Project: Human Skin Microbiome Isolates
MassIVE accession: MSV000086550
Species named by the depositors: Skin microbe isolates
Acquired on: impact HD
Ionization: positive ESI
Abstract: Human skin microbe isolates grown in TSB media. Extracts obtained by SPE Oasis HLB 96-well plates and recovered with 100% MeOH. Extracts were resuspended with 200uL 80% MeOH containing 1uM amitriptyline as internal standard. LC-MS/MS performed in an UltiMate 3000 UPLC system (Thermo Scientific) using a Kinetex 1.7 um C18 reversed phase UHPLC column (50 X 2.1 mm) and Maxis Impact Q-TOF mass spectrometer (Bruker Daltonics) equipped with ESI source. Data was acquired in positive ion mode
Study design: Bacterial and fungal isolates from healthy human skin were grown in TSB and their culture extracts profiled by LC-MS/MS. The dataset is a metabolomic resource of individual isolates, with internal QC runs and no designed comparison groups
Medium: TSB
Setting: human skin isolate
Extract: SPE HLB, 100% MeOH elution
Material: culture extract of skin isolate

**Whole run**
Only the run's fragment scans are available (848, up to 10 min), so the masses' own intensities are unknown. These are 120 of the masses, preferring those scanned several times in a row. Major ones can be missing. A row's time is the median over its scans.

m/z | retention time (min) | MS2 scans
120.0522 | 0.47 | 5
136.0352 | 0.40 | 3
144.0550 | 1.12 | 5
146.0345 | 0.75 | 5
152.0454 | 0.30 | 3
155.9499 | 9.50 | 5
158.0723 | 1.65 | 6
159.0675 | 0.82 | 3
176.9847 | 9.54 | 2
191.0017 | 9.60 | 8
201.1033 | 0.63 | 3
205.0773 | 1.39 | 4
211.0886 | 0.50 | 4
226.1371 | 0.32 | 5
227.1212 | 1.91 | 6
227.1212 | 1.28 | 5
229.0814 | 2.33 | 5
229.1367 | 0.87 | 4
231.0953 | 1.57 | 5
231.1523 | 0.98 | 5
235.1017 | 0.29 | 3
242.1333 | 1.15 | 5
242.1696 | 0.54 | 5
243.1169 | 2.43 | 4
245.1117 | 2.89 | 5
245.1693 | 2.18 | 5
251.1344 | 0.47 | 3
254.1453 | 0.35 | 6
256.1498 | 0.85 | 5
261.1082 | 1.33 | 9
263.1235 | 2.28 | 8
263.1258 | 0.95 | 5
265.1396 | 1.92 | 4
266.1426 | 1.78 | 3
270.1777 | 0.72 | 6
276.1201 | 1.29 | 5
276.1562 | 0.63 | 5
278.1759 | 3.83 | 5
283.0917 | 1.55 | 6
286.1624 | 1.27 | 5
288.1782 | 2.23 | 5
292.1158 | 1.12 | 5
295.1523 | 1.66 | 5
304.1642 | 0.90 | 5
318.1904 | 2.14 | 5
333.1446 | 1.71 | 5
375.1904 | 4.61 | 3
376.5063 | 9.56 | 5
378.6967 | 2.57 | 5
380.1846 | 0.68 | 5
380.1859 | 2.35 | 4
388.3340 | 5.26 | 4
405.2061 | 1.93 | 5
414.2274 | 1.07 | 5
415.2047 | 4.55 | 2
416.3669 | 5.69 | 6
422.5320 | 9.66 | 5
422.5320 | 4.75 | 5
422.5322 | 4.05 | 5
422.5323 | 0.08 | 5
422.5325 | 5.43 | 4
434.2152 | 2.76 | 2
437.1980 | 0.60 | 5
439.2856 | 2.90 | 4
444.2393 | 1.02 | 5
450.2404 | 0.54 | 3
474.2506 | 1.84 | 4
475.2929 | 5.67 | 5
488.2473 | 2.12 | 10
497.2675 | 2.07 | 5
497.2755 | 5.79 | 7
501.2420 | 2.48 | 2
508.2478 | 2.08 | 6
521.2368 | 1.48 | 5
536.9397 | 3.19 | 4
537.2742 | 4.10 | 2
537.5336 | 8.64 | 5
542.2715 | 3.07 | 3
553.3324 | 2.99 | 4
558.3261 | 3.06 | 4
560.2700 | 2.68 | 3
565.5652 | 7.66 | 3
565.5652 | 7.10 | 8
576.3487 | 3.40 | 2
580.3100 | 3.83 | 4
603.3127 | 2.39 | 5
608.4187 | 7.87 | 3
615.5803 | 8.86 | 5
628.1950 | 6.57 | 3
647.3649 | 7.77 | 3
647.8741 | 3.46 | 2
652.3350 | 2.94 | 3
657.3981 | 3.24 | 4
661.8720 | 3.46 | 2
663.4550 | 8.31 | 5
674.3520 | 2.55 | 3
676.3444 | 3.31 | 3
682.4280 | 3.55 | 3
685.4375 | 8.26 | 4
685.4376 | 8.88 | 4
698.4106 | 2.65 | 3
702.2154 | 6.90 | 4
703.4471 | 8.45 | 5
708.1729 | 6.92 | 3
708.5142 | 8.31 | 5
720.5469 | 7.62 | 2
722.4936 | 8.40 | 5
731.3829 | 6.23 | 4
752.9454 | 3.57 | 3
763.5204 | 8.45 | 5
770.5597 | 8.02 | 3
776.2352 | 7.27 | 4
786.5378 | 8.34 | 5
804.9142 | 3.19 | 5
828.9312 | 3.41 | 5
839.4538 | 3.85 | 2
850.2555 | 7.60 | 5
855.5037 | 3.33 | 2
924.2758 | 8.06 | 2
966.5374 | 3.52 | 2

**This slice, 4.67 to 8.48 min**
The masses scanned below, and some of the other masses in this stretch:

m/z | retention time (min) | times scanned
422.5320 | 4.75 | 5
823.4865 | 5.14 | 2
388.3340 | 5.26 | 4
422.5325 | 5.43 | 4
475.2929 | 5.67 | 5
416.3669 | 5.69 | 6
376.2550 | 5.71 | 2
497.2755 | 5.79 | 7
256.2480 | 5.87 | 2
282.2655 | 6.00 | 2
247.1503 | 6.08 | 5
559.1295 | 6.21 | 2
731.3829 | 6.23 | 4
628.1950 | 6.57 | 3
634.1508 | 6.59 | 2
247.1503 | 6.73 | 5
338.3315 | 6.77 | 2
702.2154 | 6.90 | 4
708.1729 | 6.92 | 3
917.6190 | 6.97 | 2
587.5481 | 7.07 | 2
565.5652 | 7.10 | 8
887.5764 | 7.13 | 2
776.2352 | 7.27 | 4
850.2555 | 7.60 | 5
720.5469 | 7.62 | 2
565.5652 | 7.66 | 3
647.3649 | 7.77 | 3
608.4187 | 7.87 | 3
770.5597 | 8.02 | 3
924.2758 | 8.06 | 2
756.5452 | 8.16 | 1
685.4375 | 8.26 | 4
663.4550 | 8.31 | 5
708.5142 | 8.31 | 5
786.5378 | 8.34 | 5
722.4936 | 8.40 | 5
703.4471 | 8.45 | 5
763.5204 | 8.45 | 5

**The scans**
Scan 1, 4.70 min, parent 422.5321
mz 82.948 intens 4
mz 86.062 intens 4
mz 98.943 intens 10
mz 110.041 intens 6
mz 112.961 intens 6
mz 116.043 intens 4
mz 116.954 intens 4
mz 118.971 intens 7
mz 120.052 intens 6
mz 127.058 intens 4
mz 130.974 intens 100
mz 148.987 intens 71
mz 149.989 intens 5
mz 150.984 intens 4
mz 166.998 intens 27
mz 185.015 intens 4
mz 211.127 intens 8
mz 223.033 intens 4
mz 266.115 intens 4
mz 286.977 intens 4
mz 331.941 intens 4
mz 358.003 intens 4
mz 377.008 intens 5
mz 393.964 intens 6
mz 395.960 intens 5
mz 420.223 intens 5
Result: Reads as inorganic or metal-containing ion.

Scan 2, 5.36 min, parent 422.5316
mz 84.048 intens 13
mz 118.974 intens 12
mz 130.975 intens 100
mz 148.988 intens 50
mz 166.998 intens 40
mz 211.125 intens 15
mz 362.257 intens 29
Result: Reads as inorganic or metal-containing ion.

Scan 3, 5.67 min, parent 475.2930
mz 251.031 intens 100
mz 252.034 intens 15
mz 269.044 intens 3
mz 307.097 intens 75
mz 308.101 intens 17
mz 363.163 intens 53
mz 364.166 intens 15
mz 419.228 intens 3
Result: Ion formula probably C26H35N8O+. Another ion of the same compound would help confirm this. Some main peaks are unassigned, so the spectrum may be mixed.

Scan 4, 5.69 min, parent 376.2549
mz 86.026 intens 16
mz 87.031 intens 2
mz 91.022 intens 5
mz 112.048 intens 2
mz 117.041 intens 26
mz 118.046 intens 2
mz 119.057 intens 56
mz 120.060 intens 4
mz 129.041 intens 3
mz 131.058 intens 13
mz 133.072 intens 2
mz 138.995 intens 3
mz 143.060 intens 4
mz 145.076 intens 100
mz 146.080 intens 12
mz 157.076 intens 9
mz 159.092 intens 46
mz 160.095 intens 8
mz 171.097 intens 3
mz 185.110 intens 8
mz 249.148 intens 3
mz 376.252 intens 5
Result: Low-mass fragments fit 157.076 C10H9N2+, 145.076 C9H9N2+.

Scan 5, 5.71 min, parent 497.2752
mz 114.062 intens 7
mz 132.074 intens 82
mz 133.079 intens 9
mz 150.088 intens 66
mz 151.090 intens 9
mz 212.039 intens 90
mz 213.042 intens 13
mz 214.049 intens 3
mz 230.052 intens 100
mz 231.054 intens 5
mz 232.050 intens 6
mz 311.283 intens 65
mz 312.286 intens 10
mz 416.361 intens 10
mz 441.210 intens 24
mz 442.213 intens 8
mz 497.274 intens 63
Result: Ion formula probably C26H34N8NaO+. This scan alone may not settle the call. Some main peaks are unassigned, so the spectrum may be mixed.

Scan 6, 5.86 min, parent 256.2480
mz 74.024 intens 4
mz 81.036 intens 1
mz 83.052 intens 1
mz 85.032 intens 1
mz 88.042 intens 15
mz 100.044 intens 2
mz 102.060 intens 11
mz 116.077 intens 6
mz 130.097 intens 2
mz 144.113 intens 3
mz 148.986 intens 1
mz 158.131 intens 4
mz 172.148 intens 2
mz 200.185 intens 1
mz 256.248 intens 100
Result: Unknown.

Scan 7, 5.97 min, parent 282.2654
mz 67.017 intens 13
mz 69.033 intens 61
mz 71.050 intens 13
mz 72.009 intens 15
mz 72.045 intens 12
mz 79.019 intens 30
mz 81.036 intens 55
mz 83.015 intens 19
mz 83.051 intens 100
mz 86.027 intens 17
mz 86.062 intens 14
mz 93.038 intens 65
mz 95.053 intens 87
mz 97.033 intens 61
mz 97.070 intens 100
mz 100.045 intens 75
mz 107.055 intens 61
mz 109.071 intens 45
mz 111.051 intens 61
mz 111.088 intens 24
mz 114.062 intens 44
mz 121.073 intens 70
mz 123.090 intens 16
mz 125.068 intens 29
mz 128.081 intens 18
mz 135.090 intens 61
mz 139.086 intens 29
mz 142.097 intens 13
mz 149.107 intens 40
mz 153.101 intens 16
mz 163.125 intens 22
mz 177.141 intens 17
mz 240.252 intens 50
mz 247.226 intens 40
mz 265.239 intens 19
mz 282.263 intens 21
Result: Mass differences fit NH3 to 265.239. Low-mass fragments fit 72.009 C2H2NO2+, 69.033 C4H5O+.

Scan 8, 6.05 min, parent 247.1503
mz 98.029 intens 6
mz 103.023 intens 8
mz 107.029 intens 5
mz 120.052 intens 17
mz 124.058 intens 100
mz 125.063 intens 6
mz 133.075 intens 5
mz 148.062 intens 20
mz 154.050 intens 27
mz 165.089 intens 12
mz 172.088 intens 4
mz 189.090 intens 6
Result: No confident match or formula.

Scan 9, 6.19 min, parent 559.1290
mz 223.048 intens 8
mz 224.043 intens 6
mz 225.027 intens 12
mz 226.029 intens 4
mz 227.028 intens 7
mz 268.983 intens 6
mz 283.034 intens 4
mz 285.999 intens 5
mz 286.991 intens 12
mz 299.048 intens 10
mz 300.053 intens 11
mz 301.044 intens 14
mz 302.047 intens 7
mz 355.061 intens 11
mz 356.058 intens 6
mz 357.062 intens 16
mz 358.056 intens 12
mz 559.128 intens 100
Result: Ion formula probably C26H25ClN6NaO3S+. This scan alone may not settle the call.
Ranked candidates for C26H25ClN6O3S [M+Na]+: N#CCCN(C1CCCC1)S(=O)(=O)c1ccc(Nc2ncc3c(n2)-c2ccc(Cl)cc2NC(=O)C3)cc1 0.08; [C-]#[N+]CCN(C1CCCC1)S(=O)(=O)c1ccc(Nc2ncc3c(n2)-c2ccc(Cl)cc2NC(=O)C3)cc1 0.03; not listed 0.89

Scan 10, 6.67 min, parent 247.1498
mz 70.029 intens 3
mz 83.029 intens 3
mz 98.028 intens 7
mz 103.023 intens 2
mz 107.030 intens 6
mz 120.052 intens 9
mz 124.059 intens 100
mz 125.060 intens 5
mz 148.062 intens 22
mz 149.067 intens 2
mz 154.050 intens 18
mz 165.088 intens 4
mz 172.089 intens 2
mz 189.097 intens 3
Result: Unknown.

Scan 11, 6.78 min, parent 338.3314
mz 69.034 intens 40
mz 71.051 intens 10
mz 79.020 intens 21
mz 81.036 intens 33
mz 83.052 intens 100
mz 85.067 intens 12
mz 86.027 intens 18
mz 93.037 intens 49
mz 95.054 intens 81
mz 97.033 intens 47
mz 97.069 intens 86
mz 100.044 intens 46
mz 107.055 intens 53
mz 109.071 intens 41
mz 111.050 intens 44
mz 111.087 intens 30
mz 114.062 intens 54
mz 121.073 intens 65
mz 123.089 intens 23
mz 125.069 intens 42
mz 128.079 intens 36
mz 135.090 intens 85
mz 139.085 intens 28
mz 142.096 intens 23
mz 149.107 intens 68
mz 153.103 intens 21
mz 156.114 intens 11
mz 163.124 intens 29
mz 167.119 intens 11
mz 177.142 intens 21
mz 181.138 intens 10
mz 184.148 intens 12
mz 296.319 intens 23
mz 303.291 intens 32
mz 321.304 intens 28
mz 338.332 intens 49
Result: Mass differences fit NH3 to 321.304. Low-mass fragments fit 69.034 C4H5O+.

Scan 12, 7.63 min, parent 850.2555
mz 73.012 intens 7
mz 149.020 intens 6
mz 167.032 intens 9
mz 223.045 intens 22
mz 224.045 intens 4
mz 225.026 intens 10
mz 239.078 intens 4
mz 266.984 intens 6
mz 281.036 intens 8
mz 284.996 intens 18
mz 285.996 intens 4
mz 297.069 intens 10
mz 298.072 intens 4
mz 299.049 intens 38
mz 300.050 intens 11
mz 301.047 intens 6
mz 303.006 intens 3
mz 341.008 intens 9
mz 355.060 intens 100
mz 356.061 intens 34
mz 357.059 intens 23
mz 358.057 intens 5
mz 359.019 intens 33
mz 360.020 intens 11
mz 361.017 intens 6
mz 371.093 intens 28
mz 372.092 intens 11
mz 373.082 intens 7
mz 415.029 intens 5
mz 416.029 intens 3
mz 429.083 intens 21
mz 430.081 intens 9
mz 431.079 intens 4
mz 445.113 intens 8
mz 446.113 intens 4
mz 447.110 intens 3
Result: Ion formula probably C42H44NO18+. Another ion of the same compound would help confirm this.

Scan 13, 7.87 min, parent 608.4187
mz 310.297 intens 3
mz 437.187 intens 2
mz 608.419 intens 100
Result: Ion formula probably C31H64NO6P2+. This scan alone may not settle the call.

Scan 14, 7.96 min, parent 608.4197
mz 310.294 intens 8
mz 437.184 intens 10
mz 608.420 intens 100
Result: Ion formula probably C31H64NO6P2+. This scan alone may not settle the call.

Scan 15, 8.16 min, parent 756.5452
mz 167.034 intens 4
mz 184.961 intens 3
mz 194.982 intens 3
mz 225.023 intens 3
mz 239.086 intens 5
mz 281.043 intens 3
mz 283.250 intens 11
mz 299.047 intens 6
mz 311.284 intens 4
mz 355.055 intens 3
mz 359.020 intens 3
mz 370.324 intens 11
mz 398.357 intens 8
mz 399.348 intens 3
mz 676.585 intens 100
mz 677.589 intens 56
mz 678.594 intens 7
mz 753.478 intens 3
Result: Mass differences fit SO3 to 676.585. Tentative formulas, best first: C42H80NO6P2+ 0.11.

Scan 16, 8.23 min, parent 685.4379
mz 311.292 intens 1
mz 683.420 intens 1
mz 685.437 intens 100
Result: The ion is C42H63NaO4P+. Another ion of the same compound would help confirm this.

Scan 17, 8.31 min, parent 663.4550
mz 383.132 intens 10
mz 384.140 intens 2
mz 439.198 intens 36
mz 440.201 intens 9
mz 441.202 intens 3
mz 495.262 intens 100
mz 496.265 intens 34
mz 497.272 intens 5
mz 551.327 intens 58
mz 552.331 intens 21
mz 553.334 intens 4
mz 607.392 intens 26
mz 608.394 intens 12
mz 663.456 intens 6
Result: Mass differences fit C4H8 to 607.392. The ion is C42H64O4P+. This scan alone may not settle the call.

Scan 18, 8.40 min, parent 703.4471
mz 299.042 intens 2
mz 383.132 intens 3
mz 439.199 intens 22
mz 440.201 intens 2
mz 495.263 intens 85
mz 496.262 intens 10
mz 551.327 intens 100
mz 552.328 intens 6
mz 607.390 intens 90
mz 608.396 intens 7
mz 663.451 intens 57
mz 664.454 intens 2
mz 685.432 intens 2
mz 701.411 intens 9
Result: Ion formula probably C42H65NaO5P+.

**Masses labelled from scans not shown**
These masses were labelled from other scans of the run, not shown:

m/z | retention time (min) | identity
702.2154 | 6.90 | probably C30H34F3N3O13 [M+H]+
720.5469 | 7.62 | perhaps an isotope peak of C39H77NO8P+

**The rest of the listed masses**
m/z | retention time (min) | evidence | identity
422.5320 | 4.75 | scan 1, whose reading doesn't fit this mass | unknown
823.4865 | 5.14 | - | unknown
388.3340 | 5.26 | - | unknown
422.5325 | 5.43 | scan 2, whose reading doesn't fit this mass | unknown
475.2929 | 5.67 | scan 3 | tentatively C26H35N8O+ (the spectrum may be mixed)
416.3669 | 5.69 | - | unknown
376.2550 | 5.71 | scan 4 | unknown
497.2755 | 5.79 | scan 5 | tentatively C26H34N8NaO+ (the spectrum may be mixed)
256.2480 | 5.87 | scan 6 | unknown
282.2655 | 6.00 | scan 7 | unknown
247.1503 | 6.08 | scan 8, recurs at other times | unknown (perhaps background, or a peak's tail)
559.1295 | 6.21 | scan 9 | tentatively C26H25ClN6NaO3S+
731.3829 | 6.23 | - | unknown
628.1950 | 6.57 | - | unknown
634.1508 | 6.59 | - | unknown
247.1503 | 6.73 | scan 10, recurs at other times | unknown (perhaps background, or a peak's tail)
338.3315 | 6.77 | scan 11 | unknown
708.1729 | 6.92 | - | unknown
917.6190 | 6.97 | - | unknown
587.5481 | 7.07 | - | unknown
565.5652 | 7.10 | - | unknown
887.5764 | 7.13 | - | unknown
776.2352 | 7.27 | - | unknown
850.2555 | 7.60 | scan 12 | tentatively C42H44NO18+
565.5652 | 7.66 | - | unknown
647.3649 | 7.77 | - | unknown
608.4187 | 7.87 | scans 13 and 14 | tentatively C31H64NO6P2+
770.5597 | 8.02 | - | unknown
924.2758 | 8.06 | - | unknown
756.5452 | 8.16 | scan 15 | unknown
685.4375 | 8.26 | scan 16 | probably C42H63NaO4P+
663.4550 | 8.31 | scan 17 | probably C42H64O4P+
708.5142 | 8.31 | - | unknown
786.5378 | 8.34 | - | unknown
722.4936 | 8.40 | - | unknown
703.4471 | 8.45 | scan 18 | tentatively C42H65NaO5P+
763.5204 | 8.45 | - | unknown